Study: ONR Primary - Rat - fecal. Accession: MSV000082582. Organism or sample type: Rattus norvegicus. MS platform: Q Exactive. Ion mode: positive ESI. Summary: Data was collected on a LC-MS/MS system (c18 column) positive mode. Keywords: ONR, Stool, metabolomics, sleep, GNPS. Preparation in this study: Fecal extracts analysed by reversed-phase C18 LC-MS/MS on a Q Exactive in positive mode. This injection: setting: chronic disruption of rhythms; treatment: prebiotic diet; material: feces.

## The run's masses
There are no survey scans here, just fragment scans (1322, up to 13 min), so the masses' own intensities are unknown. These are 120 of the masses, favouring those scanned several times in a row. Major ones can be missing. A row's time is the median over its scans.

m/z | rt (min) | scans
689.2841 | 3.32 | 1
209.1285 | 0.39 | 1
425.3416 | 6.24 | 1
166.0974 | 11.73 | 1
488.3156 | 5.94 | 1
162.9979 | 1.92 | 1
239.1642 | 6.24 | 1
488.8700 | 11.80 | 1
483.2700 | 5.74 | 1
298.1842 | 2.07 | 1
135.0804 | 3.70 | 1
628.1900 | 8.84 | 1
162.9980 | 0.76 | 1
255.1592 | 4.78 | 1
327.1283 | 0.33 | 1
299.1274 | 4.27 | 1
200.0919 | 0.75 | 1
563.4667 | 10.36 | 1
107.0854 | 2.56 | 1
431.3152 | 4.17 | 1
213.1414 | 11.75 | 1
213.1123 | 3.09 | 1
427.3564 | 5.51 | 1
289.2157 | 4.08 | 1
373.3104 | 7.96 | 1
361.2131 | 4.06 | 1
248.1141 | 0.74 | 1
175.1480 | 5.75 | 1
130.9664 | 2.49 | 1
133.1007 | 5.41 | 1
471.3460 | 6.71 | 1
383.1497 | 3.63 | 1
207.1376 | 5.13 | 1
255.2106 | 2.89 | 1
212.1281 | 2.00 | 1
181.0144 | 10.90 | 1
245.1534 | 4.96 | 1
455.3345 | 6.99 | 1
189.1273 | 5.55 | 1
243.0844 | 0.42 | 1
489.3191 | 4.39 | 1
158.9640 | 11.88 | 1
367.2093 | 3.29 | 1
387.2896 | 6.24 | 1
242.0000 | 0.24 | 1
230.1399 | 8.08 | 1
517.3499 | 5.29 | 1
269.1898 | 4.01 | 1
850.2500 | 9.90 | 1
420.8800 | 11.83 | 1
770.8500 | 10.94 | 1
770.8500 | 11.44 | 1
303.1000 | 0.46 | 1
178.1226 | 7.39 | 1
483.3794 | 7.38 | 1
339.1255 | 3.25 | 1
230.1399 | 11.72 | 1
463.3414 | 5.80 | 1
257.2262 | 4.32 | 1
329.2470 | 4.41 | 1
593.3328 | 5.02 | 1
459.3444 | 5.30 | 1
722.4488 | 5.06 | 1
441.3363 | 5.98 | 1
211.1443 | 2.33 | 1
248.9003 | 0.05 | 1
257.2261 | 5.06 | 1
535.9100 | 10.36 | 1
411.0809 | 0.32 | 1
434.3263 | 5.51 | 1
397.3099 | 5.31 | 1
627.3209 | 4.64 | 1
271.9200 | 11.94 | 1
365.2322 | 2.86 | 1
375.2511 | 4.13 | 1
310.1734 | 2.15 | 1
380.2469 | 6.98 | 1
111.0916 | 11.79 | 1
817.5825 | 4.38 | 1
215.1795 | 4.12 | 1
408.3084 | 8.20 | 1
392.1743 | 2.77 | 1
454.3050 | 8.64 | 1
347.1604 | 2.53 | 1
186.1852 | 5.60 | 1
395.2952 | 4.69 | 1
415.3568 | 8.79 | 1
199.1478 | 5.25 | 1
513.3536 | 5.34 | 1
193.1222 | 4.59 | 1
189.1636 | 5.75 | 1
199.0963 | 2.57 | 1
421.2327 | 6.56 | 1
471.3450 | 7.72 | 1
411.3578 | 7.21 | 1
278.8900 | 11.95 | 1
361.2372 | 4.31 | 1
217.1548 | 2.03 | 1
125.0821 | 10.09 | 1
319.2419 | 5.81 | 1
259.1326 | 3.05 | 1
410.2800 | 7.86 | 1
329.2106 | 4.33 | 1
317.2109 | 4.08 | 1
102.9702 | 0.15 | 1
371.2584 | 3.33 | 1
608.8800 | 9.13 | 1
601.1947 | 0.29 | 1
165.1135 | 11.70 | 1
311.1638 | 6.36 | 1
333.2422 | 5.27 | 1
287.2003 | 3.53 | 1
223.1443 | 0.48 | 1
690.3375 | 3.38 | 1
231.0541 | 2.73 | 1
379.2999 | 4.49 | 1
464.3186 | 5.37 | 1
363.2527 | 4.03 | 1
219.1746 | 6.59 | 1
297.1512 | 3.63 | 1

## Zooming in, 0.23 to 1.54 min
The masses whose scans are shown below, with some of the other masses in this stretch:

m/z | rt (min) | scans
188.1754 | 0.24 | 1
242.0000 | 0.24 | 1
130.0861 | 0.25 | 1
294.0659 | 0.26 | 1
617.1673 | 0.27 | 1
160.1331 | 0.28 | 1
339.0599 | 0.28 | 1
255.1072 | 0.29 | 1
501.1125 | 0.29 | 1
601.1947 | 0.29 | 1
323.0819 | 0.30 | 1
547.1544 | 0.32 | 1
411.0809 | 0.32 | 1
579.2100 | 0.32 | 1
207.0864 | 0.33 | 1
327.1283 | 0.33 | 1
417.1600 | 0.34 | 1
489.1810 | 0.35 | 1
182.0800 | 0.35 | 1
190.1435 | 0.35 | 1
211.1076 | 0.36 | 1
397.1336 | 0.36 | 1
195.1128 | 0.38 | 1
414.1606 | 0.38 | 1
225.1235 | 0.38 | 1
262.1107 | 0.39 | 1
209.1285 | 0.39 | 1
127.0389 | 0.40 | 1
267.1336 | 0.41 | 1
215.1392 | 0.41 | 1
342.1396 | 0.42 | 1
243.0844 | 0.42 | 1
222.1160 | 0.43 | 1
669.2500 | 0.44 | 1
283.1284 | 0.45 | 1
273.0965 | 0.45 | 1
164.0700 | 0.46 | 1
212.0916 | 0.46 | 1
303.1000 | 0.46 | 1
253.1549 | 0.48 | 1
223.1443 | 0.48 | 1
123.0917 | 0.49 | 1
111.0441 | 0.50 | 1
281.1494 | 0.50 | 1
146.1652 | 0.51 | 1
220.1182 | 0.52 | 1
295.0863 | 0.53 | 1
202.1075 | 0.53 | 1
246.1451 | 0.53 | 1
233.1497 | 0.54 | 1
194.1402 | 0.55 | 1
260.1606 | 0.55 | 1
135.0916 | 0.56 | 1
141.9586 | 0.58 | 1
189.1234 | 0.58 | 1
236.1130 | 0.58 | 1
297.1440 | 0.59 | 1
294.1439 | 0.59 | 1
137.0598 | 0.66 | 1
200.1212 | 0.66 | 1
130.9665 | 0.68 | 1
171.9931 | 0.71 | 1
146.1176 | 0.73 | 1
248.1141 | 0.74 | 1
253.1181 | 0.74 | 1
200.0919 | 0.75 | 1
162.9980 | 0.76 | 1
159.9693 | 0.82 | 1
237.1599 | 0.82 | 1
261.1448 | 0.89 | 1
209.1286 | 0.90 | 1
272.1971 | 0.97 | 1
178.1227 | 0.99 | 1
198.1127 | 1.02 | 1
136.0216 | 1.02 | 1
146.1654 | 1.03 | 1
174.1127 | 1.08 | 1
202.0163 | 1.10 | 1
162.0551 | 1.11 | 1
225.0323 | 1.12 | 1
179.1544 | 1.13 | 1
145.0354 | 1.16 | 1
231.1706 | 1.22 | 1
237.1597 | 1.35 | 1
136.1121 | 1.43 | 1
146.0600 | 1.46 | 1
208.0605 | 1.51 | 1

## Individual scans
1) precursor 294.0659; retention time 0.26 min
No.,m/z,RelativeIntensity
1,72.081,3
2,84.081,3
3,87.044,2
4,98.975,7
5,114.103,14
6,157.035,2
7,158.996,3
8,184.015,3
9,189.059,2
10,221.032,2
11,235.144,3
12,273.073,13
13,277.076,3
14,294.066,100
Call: Low-mass fragments fit 87.044 C4H7O2+, 84.081 C5H10N+, 72.081 C4H10N+. Possible markers: 84.081 (lysine or pipecolate immonium).

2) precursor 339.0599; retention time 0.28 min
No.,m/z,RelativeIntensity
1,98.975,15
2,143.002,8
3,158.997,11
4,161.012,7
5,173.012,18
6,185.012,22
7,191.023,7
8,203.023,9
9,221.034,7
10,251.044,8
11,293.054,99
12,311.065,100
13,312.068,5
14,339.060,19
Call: Reads as metal adduct ion.

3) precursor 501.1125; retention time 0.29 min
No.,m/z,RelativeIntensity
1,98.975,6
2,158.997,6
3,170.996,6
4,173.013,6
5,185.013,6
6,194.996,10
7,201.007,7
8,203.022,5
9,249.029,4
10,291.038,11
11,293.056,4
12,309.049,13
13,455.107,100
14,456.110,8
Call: Reads as metal adduct ion.

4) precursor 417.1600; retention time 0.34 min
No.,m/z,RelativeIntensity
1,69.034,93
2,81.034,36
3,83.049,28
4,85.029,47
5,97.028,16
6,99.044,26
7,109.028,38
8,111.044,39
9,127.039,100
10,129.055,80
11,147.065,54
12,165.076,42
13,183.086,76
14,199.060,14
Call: Likely formula C15H28O13 ([M+H]+, ion C15H29O13+).
Peak assignments: 199.060 C9H11O5+; 183.086 C6H15O6+; 165.076 C6H13O5+; 147.065 C6H11O4+; 129.055 C6H9O3+; 127.039 C6H7O3+; 111.044 C6H7O2+; 109.028 C6H5O2+; 99.044 C5H7O2+; 97.028 C5H5O2+; 85.029 C4H5O2+; 83.049 C5H7O+; 81.034 C5H5O+; 69.034 C4H5O+

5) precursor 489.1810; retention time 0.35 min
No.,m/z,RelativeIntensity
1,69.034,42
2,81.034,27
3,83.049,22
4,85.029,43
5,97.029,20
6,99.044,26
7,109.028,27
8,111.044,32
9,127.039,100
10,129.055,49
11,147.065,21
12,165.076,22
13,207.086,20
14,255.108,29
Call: Likely formula C18H32O15 ([M+H]+, ion C18H33O15+).
Peak assignments: 255.108 C9H19O8+; 207.086 C8H15O6+; 165.076 C6H13O5+; 147.065 C6H11O4+; 129.055 C6H9O3+; 127.039 C6H7O3+; 111.044 C6H7O2+; 109.028 C6H5O2+; 99.044 C5H7O2+; 97.029 C5H5O2+; 85.029 C4H5O2+; 83.049 C5H7O+; 81.034 C5H5O+; 69.034 C4H5O+

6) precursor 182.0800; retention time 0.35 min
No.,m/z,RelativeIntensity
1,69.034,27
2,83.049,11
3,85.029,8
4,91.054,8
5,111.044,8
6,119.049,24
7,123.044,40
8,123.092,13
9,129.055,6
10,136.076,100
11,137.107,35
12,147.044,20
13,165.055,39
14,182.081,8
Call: C9H11NO3, seen as [M+H]+; assigned to Tyrosine, NC(Cc1ccc(O)cc1)C(=O)O.
Chance of each structure for C9H11NO3 [M+H]+: Tyrosine, NC(Cc1ccc(O)cc1)C(=O)O: 0.95; something else: 0.05
Peak assignments: 182.081 C9H12NO3+ precursor; 165.055 C9H9O3+ (loss of NH3); 147.044 C9H7O2+ (loss of H2O + NH3); 136.076 C8H10NO+ tyrosine immonium; 129.055 C6H9O3+ (loss of C3H3N); 123.044 C7H7O2+ (loss of C2H5NO); 119.049 C8H7O+ (loss of CH5NO2); 111.044 C6H7O2+ (loss of C3H5NO); 91.054 C7H7+ benzyl/tropylium; 85.029 C4H5O2+ (loss of C5H7NO); 83.049 C5H7O+ (loss of C4H5NO2); 69.034 C4H5O+ (loss of C5H7NO2)

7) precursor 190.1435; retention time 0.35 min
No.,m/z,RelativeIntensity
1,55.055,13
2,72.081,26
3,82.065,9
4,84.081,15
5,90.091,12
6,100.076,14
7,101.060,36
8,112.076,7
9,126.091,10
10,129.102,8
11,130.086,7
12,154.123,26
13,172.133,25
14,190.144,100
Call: Likely formula C9H19NO3 ([M+H]+, ion C9H20NO3+).
Chance of each structure for C9H19NO3 [M+H]+: CC(O)C(C)NCCCCC(=O)O (in silico): 0.08; 5-(4-hydroxybutylamino)pentanoic acid, O=C(O)CCCCNCCCCO: 0.07; something else: 0.85
Peak assignments: 190.144 C9H20NO3+ precursor; 172.133 C9H18NO2+ (loss of H2O); 154.123 C9H16NO+ (loss of 2 H2O); 130.086 C6H12NO2+ (loss of C3H8O); 126.091 C7H12NO+; 112.076 C6H10NO+; 101.060 C5H9O2+ (loss of C4H11NO); 100.076 C5H10NO+ (loss of C4H10O2); 90.091 C4H12NO+ (loss of C5H8O2); 84.081 C5H10N+ (loss of C4H10O3); 82.065 C5H8N+; 72.081 C4H10N+ (loss of C5H10O3); 55.055 C4H7+ (loss of C5H13NO3)

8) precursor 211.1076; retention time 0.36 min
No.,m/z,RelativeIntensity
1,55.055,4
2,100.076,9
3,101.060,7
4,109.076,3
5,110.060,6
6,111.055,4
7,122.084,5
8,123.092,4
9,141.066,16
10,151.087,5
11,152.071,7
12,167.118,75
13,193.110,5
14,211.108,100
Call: Ion formula C10H15N2O3+; adduct and structure open.
Peak assignments: 211.108 C10H15N2O3+ precursor; 167.118 C9H15N2O+ (loss of CO2); 152.071 C8H10NO2+ (loss of C2H5NO); 151.087 C8H11N2O+ (loss of C2H4O2); 141.066 C6H9N2O2+ (loss of C4H6O); 123.092 C7H11N2+ (loss of C3H4O3); 111.055 C5H7N2O+ (loss of C5H8O2); 110.060 C6H8NO+ (loss of C4H7NO2); 109.076 C6H9N2+ (loss of C4H6O3); 101.060 C5H9O2+ (loss of C5H6N2O); 100.076 C5H10NO+ (loss of C5H5NO2); 55.055 C4H7+ (loss of C6H8N2O3)

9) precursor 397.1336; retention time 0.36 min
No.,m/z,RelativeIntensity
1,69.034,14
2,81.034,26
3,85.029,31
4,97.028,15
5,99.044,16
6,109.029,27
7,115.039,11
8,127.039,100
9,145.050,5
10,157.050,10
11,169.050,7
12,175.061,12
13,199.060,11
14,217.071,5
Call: Best ion formula, uncertain: C15H25O12+.
Peak assignments: 217.071 C9H13O6+ (loss of C6H12O6); 199.060 C9H11O5+ (loss of C6H14O7); 175.061 C7H11O5+; 169.050 C8H9O4+; 157.050 C7H9O4+; 145.050 C6H9O4+; 127.039 C6H7O3+; 115.039 C5H7O3+; 109.029 C6H5O2+; 99.044 C5H7O2+; 97.028 C5H5O2+; 85.029 C4H5O2+; 81.034 C5H5O+; 69.034 C4H5O+

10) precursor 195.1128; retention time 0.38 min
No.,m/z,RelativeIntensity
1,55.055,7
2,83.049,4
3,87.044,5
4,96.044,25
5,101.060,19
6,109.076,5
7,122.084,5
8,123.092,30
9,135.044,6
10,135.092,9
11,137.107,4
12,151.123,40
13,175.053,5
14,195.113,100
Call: Ion formula C10H15N2O2+; adduct and structure open.
Peak assignments: 195.113 C10H15N2O2+ precursor; 151.123 C9H15N2+ (loss of CO2); 137.107 C8H13N2+ (loss of C2H2O2); 135.092 C8H11N2+ (loss of C2H4O2); 135.044 C8H7O2+ (loss of C2H8N2); 123.092 C7H11N2+ (loss of C3H4O2); 122.084 C7H10N2+•; 109.076 C6H9N2+ (loss of C4H6O2); 101.060 C5H9O2+ (loss of C5H6N2); 96.044 C5H6NO+ (loss of C5H9NO); 87.044 C4H7O2+ (loss of C6H8N2); 83.049 C5H7O+ (loss of C5H8N2O); 55.055 C4H7+ (loss of C6H8N2O2)

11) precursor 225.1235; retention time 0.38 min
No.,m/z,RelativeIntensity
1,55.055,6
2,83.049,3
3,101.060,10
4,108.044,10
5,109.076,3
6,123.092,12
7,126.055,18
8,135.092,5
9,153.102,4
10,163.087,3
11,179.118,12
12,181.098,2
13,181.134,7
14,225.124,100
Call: Likely formula C11H16N2O3 ([M+H]+, ion C11H17N2O3+).
Peak assignments: 225.124 C11H17N2O3+ precursor; 181.134 C10H17N2O+ (loss of CO2); 181.098 C9H13N2O2+ (loss of C2H4O); 179.118 C10H15N2O+ (loss of CH2O2); 163.087 C9H11N2O+ (loss of C2H6O2); 153.102 C8H13N2O+ (loss of C3H4O2); 135.092 C8H11N2+ (loss of C3H6O3); 126.055 C6H8NO2+ (loss of C5H9NO); 123.092 C7H11N2+ (loss of C4H6O3); 109.076 C6H9N2+ (loss of C5H8O3); 108.044 C6H6NO+ (loss of C5H11NO2); 101.060 C5H9O2+ (loss of C6H8N2O); 83.049 C5H7O+ (loss of C6H10N2O2); 55.055 C4H7+ (loss of C7H10N2O3)

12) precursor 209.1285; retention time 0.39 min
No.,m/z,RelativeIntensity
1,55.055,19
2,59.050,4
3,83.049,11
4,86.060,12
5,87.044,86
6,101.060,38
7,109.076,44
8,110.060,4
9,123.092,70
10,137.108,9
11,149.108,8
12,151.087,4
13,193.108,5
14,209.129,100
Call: Ion formula C11H17N2O2+; adduct and structure open.
Peak assignments: 209.129 C11H17N2O2+ precursor; 151.087 C8H11N2O+ (loss of C3H6O); 149.108 C9H13N2+ (loss of C2H4O2); 137.108 C8H13N2+ (loss of C3H4O2); 123.092 C7H11N2+ (loss of C4H6O2); 110.060 C6H8NO+ (loss of C5H9NO); 109.076 C6H9N2+ (loss of C5H8O2); 101.060 C5H9O2+ (loss of C6H8N2); 87.044 C4H7O2+ (loss of C7H10N2); 86.060 C4H8NO+ (loss of C7H9NO); 83.049 C5H7O+ (loss of C6H10N2O); 59.050 C3H7O+ (loss of C8H10N2O); 55.055 C4H7+ (loss of C7H10N2O2)

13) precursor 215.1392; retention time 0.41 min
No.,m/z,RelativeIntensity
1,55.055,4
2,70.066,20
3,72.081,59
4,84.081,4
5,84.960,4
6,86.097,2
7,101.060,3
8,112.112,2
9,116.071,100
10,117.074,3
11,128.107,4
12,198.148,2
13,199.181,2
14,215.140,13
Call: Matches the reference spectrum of Valylproline. Formula C10H18N2O3, ion [M+H]+, structure CC(C)C(N)C(=O)N1CCCC1C(=O)O.
Peak assignments: 215.140 C10H19N2O3+ precursor; 116.071 C5H10NO2+ (piece *N1CCCC1C(=O)O); 86.097 C5H12N+ (loss of C5H7NO3); 84.081 C5H10N+ (loss of C5H9NO3); 72.081 C4H10N+ valine immonium; 70.066 C4H8N+ pyrrolinium (proline/pyrrolidine immonium); 55.055 C4H7+ (loss of C6H12N2O3)

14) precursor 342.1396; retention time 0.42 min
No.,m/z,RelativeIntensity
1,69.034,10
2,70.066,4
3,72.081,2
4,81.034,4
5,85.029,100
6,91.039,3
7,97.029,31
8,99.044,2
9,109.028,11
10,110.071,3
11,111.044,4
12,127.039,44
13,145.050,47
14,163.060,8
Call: Likely formula C12H20O10 ([M+NH4]+, ion C12H24NO10+).
Chance of each structure for C12H20O10 [M+NH4]+: bis-fructose 2',1:2,1'-dianhydride, OCC1OC2(COC3(CO2)OC(CO)C(O)C3O)C(O)C1O: 0.11; OCC1OC(O)C(O)C(O)C1OC1OC2COC(C2O)C1O: 0.10; OCC1OC2OCC3(OCC(O)C(O)C3O)OC2C(O)C1O: 0.10; OCC1OC2OC3C(OC(CO)C(O)C3O)OC2C(O)C1O: 0.10; OCC1OC2OCC3(OC(CO)C(O)C3O)OC2C(O)C1O: 0.09; something else: 0.50
Peak assignments: 163.060 C6H11O5+ (loss of C6H13NO5); 145.050 C6H9O4+ (loss of C6H15NO6); 127.039 C6H7O3+; 109.028 C6H5O2+; 97.029 C5H5O2+; 85.029 C4H5O2+; 81.034 C5H5O+; 69.034 C4H5O+

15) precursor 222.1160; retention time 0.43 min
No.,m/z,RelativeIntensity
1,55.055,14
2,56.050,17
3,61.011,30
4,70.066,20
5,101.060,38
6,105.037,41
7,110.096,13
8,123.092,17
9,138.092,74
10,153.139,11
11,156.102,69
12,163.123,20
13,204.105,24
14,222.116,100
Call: Likely formula C9H19NO3S ([M+H]+, ion C9H20NO3S+).
Peak assignments: 222.116 C9H20NO3S+ precursor; 204.105 C9H18NO2S+ (loss of H2O); 156.102 C8H14NO2+; 138.092 C8H12NO+; 110.096 C7H12N+; 105.037 C4H9OS+ (loss of C5H11NO2); 101.060 C5H9O2+ (loss of C4H11NOS); 70.066 C4H8N+ (loss of C5H12O3S); 61.011 C2H5S+ (loss of C7H15NO3); 56.050 C3H6N+ (loss of C6H14O3S); 55.055 C4H7+ (loss of C5H13NO3S)

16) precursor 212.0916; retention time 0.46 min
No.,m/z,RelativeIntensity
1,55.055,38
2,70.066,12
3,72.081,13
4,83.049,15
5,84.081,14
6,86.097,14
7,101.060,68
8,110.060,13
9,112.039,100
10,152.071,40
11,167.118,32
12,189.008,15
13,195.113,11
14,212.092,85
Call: Likely formula C10H13NO4 ([M+H]+, ion C10H14NO4+).
Peak assignments: 212.092 C10H14NO4+ precursor; 152.071 C8H10NO2+ (loss of C2H4O2); 112.039 C5H6NO2+ (loss of C5H8O2); 110.060 C6H8NO+ (loss of C4H6O3); 101.060 C5H9O2+ (loss of C5H5NO2); 84.081 C5H10N+ (loss of C5H4O4); 83.049 C5H7O+ (loss of C5H7NO3); 72.081 C4H10N+ (loss of C6H4O4); 70.066 C4H8N+ (loss of C6H6O4); 55.055 C4H7+ (loss of C6H7NO4)

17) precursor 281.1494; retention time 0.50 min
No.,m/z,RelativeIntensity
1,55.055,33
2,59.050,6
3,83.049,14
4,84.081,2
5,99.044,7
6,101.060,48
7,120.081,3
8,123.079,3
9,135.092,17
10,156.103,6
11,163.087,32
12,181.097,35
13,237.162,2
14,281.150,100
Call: Ion formula C14H21N2O4+; adduct and structure open. Another ion of the same compound would help confirm this.
Peak assignments: 281.150 C14H21N2O4+ precursor; 181.097 C9H13N2O2+ (loss of C5H8O2); 163.087 C9H11N2O+ (loss of C5H10O3); 156.103 C8H14NO2+ (loss of C6H7NO2); 135.092 C8H11N2+ (loss of C6H10O4); 120.081 C8H10N+ (loss of C6H11NO4); 101.060 C5H9O2+ (loss of C9H12N2O2); 99.044 C5H7O2+ (loss of C9H14N2O2); 84.081 C5H10N+ (loss of C9H11NO4); 83.049 C5H7O+ (loss of C9H14N2O3); 59.050 C3H7O+; 55.055 C4H7+

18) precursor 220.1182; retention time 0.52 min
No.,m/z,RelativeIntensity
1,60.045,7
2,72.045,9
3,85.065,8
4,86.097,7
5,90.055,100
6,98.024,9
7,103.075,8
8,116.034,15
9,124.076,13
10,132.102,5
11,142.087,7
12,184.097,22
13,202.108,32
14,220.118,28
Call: Neutral formula C9H17NO5 ([M+H]+); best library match pantothenic acid, SMILES C(C)(C)(CO)C(O)C(=O)NCCC(=O)O. (Organic oxygen compounds > Organooxygen compounds).
Peak assignments: 220.118 C9H18NO5+ precursor; 202.108 C9H16NO4+ (loss of H2O); 184.097 C9H14NO3+ (loss of 2 H2O); 142.087 C7H12NO2+ (loss of C2H6O3); 124.076 C7H10NO+; 116.034 C4H6NO3+ (piece *C(=O)NCCC(=O)O); 103.075 C5H11O2+ (piece *C(O)C(C)(C)CO); 98.024 C4H4NO2+; 90.055 C3H8NO2+ (loss of C6H10O3); 86.097 C5H12N+ (loss of C4H6O5); 85.065 C5H9O+ (loss of C4H9NO4); 72.045 C3H6NO+ (loss of C6H12O4)

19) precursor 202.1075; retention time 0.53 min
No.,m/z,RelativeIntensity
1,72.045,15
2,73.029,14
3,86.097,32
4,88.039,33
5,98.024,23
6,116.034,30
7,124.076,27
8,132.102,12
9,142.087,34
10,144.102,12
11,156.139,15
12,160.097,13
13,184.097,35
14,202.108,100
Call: Appears at about the same time as scan 18, and the two masses fit one molecule, C9H17NO5, as [M+H]+ there and [M+H-H2O]+ here. So this ion is probably C9H16NO4+.
Peak assignments: 202.108 C9H16NO4+ precursor; 184.097 C9H14NO3+ (loss of H2O); 160.097 C7H14NO3+ (loss of C2H2O); 144.102 C7H14NO2+ (loss of C2H2O2); 142.087 C7H12NO2+ (loss of C2H4O2); 132.102 C6H14NO2+ (loss of C3H2O2); 124.076 C7H10NO+ (loss of C2H6O3); 116.034 C4H6NO3+ (loss of C5H10O); 98.024 C4H4NO2+ (loss of C5H12O2); 88.039 C3H6NO2+ (loss of C6H10O2); 86.097 C5H12N+ (loss of C4H4O4); 73.029 C3H5O2+ (loss of C6H11NO2); 72.045 C3H6NO+ (loss of C6H10O3)

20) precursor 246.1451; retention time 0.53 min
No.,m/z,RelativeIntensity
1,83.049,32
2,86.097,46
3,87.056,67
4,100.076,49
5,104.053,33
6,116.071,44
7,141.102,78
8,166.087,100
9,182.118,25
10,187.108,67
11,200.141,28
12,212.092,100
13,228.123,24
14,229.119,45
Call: Likely formula C10H19N3O4 ([M+H]+, ion C10H20N3O4+). Class: Carboxylic acids and derivatives.
Chance of each structure for C10H19N3O4 [M+H]+: Asparaginyl-Isoleucine, CCC(C)C(NC(=O)C(N)CC(N)=O)C(=O)O: 0.11; Asn-Leu, CC(C)CC(NC(=O)C(N)CC(N)=O)C(=O)O: 0.05; something else: 0.84
Peak assignments: 229.119 C10H17N2O4+ (loss of NH3); 187.108 C8H15N2O3+ (loss of C2H5NO); 166.087 C9H12NO2+; 141.102 C7H13N2O+ (loss of C3H7NO3); 116.071 C5H10NO2+ (loss of C5H10N2O2); 100.076 C5H10NO+ (loss of C5H10N2O3); 87.056 C3H7N2O+ (loss of C7H13NO3); 86.097 C5H12N+ (loss of C5H8N2O4); 83.049 C5H7O+ (loss of C5H13N3O3)

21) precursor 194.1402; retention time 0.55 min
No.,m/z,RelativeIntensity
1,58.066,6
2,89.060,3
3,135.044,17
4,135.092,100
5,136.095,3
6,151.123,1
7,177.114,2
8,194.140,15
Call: Likely formula C9H15N5 ([M+H]+, ion C9H16N5+).
Peak assignments: 194.140 C9H16N5+ precursor; 135.092 C8H11N2+ (loss of CH5N3); 58.066 C3H8N+ (loss of C6H8N4)

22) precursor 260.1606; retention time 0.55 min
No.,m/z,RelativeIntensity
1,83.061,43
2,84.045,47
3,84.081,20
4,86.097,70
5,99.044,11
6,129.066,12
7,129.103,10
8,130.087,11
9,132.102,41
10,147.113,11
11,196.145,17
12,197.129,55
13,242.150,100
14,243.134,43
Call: Likely formula C11H21N3O4 ([M+H]+, ion C11H22N3O4+). Class: Carboxylic acids and derivatives.
Chance of each structure for C11H21N3O4 [M+H]+: Gln-Ile, CCC(C)C(NC(=O)C(N)CCC(N)=O)C(=O)O: 0.10; Gln-Leu, CC(C)CC(NC(=O)C(N)CCC(N)=O)C(=O)O: 0.06; something else: 0.84
Peak assignments: 243.134 C11H19N2O4+ (loss of NH3); 242.150 C11H20N3O3+ (loss of H2O); 197.129 C10H17N2O2+ (loss of CH5NO2); 196.145 C10H18N3O+ (loss of CH2O2 + H2O); 147.113 C6H15N2O2+ (loss of C5H7NO2); 132.102 C6H14NO2+ (loss of C5H8N2O2); 130.087 C6H12NO2+ (loss of C5H10N2O2); 129.103 C6H13N2O+ (loss of C5H9NO3); 129.066 C5H9N2O2+ (loss of C6H13NO2); 99.044 C5H7O2+ (loss of C6H15N3O2); 86.097 C5H12N+ (loss of C6H10N2O4); 84.081 C5H10N+ (loss of C6H12N2O4); 84.045 C4H6NO+ (loss of C7H16N2O3); 83.061 C4H7N2+ (loss of C7H15NO4)

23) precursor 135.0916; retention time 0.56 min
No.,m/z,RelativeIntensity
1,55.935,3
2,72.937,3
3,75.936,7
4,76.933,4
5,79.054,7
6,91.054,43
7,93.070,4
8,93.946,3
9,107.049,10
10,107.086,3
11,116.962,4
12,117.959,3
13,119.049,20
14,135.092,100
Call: Ion formula C8H11N2+; adduct and structure open.
Peak assignments: 135.092 C8H11N2+ precursor; 93.070 C7H9+ (loss of CH2N2); 91.054 C7H7+ (loss of CH4N2); 79.054 C6H7+ (loss of C2H4N2)

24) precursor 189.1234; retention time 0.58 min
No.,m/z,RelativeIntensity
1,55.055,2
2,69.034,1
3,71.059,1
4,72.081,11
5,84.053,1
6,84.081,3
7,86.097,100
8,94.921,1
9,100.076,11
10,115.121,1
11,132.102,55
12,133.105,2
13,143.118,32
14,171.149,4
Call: Likely formula C8H16N2O3 ([M+H]+, ion C8H17N2O3+).
Chance of each structure for C8H16N2O3 [M+H]+: Gly-Ile, CCC(C)C(NC(=O)CN)C(=O)O: 0.15; Gly-Leu, CC(C)CC(NC(=O)CN)C(=O)O: 0.12; something else: 0.73
Peak assignments: 143.118 C7H15N2O+ (loss of CH2O2); 132.102 C6H14NO2+ (loss of C2H3NO); 100.076 C5H10NO+ (loss of C3H7NO2); 86.097 C5H12N+ (loss of C3H5NO3); 72.081 C4H10N+ (loss of C4H7NO3)

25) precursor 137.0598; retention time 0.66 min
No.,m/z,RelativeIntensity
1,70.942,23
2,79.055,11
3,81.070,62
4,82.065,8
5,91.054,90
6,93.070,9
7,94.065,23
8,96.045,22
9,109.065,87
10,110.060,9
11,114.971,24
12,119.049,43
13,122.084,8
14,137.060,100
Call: Ion formula C8H9O2+; adduct and structure open.
Chance of each structure for C8H8O2 [M+H]+: Phenylacetic acid, O=C(O)Cc1ccccc1: 0.13; 5-[(E)-but-2-enylidene]furan-2-one, CC=CC=C1C=CC(=O)O1: 0.03; something else: 0.84
Peak assignments: 137.060 C8H9O2+ precursor; 119.049 C8H7O+ (loss of H2O); 109.065 C7H9O+ (loss of CO); 93.070 C7H9+ (loss of CO2); 91.054 C7H7+ (loss of CH2O2); 81.070 C6H9+ (loss of C2O2); 79.055 C6H7+ (loss of C2H2O2)

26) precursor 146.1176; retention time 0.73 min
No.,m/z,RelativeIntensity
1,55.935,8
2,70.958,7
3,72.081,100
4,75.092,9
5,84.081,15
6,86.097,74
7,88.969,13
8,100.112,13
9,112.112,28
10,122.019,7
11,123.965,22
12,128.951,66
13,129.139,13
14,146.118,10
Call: Ion formula C7H16NO2+; adduct and structure open.
Peak assignments: 146.118 C7H16NO2+ precursor; 100.112 C6H14N+ (loss of CH2O2); 86.097 C5H12N+ (loss of C2H4O2); 84.081 C5H10N+ (loss of C2H6O2); 72.081 C4H10N+ (loss of C3H6O2)

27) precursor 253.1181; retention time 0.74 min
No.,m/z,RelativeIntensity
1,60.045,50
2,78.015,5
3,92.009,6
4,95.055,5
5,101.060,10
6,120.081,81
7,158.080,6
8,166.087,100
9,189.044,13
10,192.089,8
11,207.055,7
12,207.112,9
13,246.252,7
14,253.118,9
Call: [M+H]+ of C12H16N2O4: Ser-phe, NC(CO)C(=O)NC(Cc1ccccc1)C(=O)O, or an isomer much like it.
Peak assignments: 253.118 C12H17N2O4+ precursor; 166.087 C9H12NO2+ (loss of C3H5NO2); 120.081 C8H10N+ (loss of C4H7NO4); 101.060 C5H9O2+ (loss of C7H8N2O2); 60.045 C2H6NO+ (loss of C10H11NO3)

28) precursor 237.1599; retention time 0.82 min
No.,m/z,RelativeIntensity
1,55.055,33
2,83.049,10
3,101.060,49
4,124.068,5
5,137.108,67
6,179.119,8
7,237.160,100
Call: Ion formula C13H21N2O2+; adduct and structure open.
Peak assignments: 237.160 C13H21N2O2+ precursor; 179.119 C10H15N2O+ (loss of C3H6O); 137.108 C8H13N2+ (loss of C5H8O2); 101.060 C5H9O2+ (loss of C8H12N2); 83.049 C5H7O+ (loss of C8H14N2O); 55.055 C4H7+ (loss of C9H14N2O2)

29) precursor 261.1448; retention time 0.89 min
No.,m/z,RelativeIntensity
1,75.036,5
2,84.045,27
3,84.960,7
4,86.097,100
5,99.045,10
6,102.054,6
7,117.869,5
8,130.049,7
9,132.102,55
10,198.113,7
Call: Putatively gamma-Glutamylleucine (C11H20N2O5, [M+H]+): NC(CCC(O)=NC(CC(C)C)C(=O)O)C(=O)O A positional isomer or stereoisomer could give the same spectrum. (Organic acids and derivatives / Carboxylic acids and derivatives).
Peak assignments: 198.113 C10H16NO3+ (loss of CH5NO2); 132.102 C6H14NO2+ (loss of C5H7NO3); 130.049 C5H8NO3+ (loss of C6H13NO2); 102.054 C4H8NO2+ (loss of C7H13NO3); 86.097 C5H12N+ (loss of C6H9NO5); 84.045 C4H6NO+ (loss of C7H15NO4)

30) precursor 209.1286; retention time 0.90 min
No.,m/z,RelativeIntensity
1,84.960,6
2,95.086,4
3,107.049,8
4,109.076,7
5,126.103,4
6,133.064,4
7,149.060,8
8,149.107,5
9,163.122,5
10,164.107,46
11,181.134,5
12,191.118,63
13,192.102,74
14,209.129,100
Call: Ion formula C11H17N2O2+; adduct and structure open.
Peak assignments: 209.129 C11H17N2O2+ precursor; 192.102 C11H14NO2+ (loss of NH3); 191.118 C11H15N2O+ (loss of H2O); 181.134 C10H17N2O+ (loss of CO); 164.107 C10H14NO+ (loss of CH3NO); 163.122 C10H15N2+ (loss of CH2O2); 149.107 C9H13N2+ (loss of C2H4O2); 149.060 C9H9O2+ (loss of C2H8N2); 133.064 C9H9O+ (loss of C2H8N2O); 109.076 C6H9N2+ (loss of C5H8O2); 107.049 C7H7O+ (loss of C4H10N2O); 95.086 C7H11+ (loss of C4H6N2O2)

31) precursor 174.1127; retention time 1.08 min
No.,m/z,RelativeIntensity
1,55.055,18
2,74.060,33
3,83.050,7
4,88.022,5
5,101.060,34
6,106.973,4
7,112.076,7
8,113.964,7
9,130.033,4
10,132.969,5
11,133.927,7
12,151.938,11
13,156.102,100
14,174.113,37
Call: Likely formula C8H15NO3 ([M+H]+, ion C8H16NO3+).
Chance of each structure for C8H15NO3 [M+H]+: 3-methyl-4-(2-oxopropylamino)butanoic acid, CC(=O)CNCC(C)CC(=O)O: 0.07; swainsonine, OC1CN2CCCC(O)C2C1O: 0.03; something else: 0.90
Peak assignments: 174.113 C8H16NO3+ precursor; 156.102 C8H14NO2+ (loss of H2O); 112.076 C6H10NO+ (loss of C2H6O2); 101.060 C5H9O2+ (loss of C3H7NO); 83.050 C5H7O+ (loss of C3H9NO2); 74.060 C3H8NO+ (loss of C5H8O2); 55.055 C4H7+ (loss of C4H9NO3)

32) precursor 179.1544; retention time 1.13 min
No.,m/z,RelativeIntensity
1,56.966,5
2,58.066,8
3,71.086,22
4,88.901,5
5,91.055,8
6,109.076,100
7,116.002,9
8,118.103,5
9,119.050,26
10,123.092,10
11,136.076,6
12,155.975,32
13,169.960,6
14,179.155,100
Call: Ion formula C11H19N2+; adduct and structure open.
Peak assignments: 179.155 C11H19N2+ precursor; 123.092 C7H11N2+ (loss of C4H8); 109.076 C6H9N2+ (loss of C5H10); 91.055 C7H7+ (loss of C4H12N2); 71.086 C5H11+ (loss of C6H8N2); 58.066 C3H8N+ (loss of C8H11N)

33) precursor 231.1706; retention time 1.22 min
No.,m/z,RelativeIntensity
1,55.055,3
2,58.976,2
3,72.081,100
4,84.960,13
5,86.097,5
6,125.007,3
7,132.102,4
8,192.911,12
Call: Likely formula C11H22N2O3 ([M+H]+, ion C11H23N2O3+). Class: Carboxylic acids and derivatives.
Chance of each structure for C11H22N2O3 [M+H]+: Valylleucine, CC(C)CC(NC(=O)C(N)C(C)C)C(=O)O: 0.08; ValylIsoleucine, CCC(C)C(NC(=O)C(N)C(C)C)C(=O)O: 0.05; something else: 0.87
Peak assignments: 86.097 C5H12N+ (loss of C6H11NO3); 72.081 C4H10N+ (loss of C7H13NO3)

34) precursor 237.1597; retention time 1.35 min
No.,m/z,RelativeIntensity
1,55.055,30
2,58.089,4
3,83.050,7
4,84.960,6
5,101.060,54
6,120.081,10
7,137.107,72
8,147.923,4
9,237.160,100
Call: Ion formula C13H21N2O2+; adduct and structure open.
Peak assignments: 237.160 C13H21N2O2+ precursor; 137.107 C8H13N2+ (loss of C5H8O2); 120.081 C8H10N+ (loss of C5H11NO2); 101.060 C5H9O2+ (loss of C8H12N2); 83.050 C5H7O+ (loss of C8H14N2O); 55.055 C4H7+ (loss of C9H14N2O2)

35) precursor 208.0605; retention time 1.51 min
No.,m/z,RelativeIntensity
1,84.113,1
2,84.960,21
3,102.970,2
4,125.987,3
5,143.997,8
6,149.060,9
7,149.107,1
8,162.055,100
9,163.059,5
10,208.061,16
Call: Likely formula C10H9NO4 ([M+H]+, ion C10H10NO4+).
Peak assignments: 208.061 C10H10NO4+ precursor; 162.055 C9H8NO2+ (loss of CH2O2); 149.060 C9H9O2+ (loss of CHNO2)

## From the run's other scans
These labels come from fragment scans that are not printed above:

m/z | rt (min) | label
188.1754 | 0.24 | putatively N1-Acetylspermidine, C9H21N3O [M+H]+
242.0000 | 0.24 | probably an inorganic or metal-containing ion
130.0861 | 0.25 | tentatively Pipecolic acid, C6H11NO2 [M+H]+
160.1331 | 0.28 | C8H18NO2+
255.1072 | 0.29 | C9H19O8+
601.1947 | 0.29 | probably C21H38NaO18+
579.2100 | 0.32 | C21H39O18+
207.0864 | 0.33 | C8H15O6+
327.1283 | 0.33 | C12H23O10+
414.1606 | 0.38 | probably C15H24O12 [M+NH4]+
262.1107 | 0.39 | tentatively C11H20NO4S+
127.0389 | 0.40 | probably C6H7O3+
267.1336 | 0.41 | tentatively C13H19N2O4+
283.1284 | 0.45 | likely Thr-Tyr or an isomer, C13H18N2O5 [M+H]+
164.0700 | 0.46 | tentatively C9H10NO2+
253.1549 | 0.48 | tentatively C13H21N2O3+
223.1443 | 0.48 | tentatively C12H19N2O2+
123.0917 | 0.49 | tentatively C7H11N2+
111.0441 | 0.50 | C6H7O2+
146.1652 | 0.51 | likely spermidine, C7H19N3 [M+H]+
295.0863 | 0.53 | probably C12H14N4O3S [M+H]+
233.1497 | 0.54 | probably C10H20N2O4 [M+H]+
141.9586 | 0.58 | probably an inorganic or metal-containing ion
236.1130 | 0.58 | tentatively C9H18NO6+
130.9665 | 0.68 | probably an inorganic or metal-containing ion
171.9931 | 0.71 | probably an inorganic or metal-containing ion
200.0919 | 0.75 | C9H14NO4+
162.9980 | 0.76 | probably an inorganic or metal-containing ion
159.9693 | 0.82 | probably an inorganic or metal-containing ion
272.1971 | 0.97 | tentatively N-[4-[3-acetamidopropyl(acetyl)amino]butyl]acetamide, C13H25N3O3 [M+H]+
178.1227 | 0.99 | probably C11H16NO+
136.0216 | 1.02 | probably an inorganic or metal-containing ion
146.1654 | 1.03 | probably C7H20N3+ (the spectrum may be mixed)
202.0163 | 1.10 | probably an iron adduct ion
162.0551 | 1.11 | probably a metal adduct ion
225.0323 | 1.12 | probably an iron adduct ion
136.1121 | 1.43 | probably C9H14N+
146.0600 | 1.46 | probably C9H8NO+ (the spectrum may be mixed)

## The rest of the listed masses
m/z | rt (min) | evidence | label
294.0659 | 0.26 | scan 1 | no label
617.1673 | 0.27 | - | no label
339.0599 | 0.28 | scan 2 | probably a metal adduct ion
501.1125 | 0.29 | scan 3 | probably a metal adduct ion
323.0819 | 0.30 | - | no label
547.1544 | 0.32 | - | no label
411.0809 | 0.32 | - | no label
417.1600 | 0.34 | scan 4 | probably C15H28O13 [M+H]+
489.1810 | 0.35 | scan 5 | probably C18H32O15 [M+H]+
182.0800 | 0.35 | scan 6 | Tyrosine, C9H11NO3 [M+H]+
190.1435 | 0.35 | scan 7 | probably C9H19NO3 [M+H]+
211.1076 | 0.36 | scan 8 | C10H15N2O3+
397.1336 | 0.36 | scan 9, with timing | probably [M+H]+ of the molecule that gives 414.1606 (C15H24O12)
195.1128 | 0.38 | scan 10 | C10H15N2O2+
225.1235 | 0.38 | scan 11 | probably C11H16N2O3 [M+H]+
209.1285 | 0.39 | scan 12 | C11H17N2O2+
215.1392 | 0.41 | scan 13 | putatively Valylproline, C10H18N2O3 [M+H]+
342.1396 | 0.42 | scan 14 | probably C12H20O10 [M+NH4]+
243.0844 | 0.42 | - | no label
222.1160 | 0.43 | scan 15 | probably C9H19NO3S [M+H]+
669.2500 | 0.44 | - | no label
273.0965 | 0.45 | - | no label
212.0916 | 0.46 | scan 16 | probably C10H13NO4 [M+H]+
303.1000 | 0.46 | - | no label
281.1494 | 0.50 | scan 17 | probably C14H21N2O4+
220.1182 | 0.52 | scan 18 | putatively pantothenic acid, C9H17NO5 [M+H]+
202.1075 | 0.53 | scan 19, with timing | probably [M+H-H2O]+ of the molecule that gives 220.1182 (putatively pantothenic acid)
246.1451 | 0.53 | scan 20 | probably C10H19N3O4 [M+H]+
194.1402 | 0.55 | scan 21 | probably C9H15N5 [M+H]+
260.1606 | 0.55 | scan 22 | probably C11H21N3O4 [M+H]+
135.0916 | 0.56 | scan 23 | C8H11N2+
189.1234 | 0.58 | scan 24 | probably C8H16N2O3 [M+H]+
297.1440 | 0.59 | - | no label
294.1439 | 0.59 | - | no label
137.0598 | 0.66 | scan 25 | C8H9O2+
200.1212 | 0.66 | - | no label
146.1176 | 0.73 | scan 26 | C7H16NO2+
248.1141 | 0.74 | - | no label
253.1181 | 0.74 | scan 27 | Ser-phe or an isomer, C12H16N2O4 [M+H]+
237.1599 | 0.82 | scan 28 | C13H21N2O2+
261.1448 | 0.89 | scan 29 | putatively gamma-Glutamylleucine or an isomer, C11H20N2O5 [M+H]+
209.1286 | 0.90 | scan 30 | C11H17N2O2+
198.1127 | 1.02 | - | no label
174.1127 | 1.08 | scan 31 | probably C8H15NO3 [M+H]+
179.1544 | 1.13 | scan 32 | C11H19N2+
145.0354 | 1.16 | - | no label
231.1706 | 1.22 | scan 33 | probably C11H22N2O3 [M+H]+
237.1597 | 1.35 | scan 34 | C13H21N2O2+
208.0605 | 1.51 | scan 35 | probably C10H9NO4 [M+H]+

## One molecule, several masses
- At 0.38 min, 2 masses probably come from one molecule, C15H24O12: 414.1606 [M+NH4]+ and 397.1336 [M+H]+.
- At 0.52 min, 2 masses probably come from one molecule, putatively pantothenic acid (C9H17NO5): 220.1182 [M+H]+ and 202.1075 [M+H-H2O]+.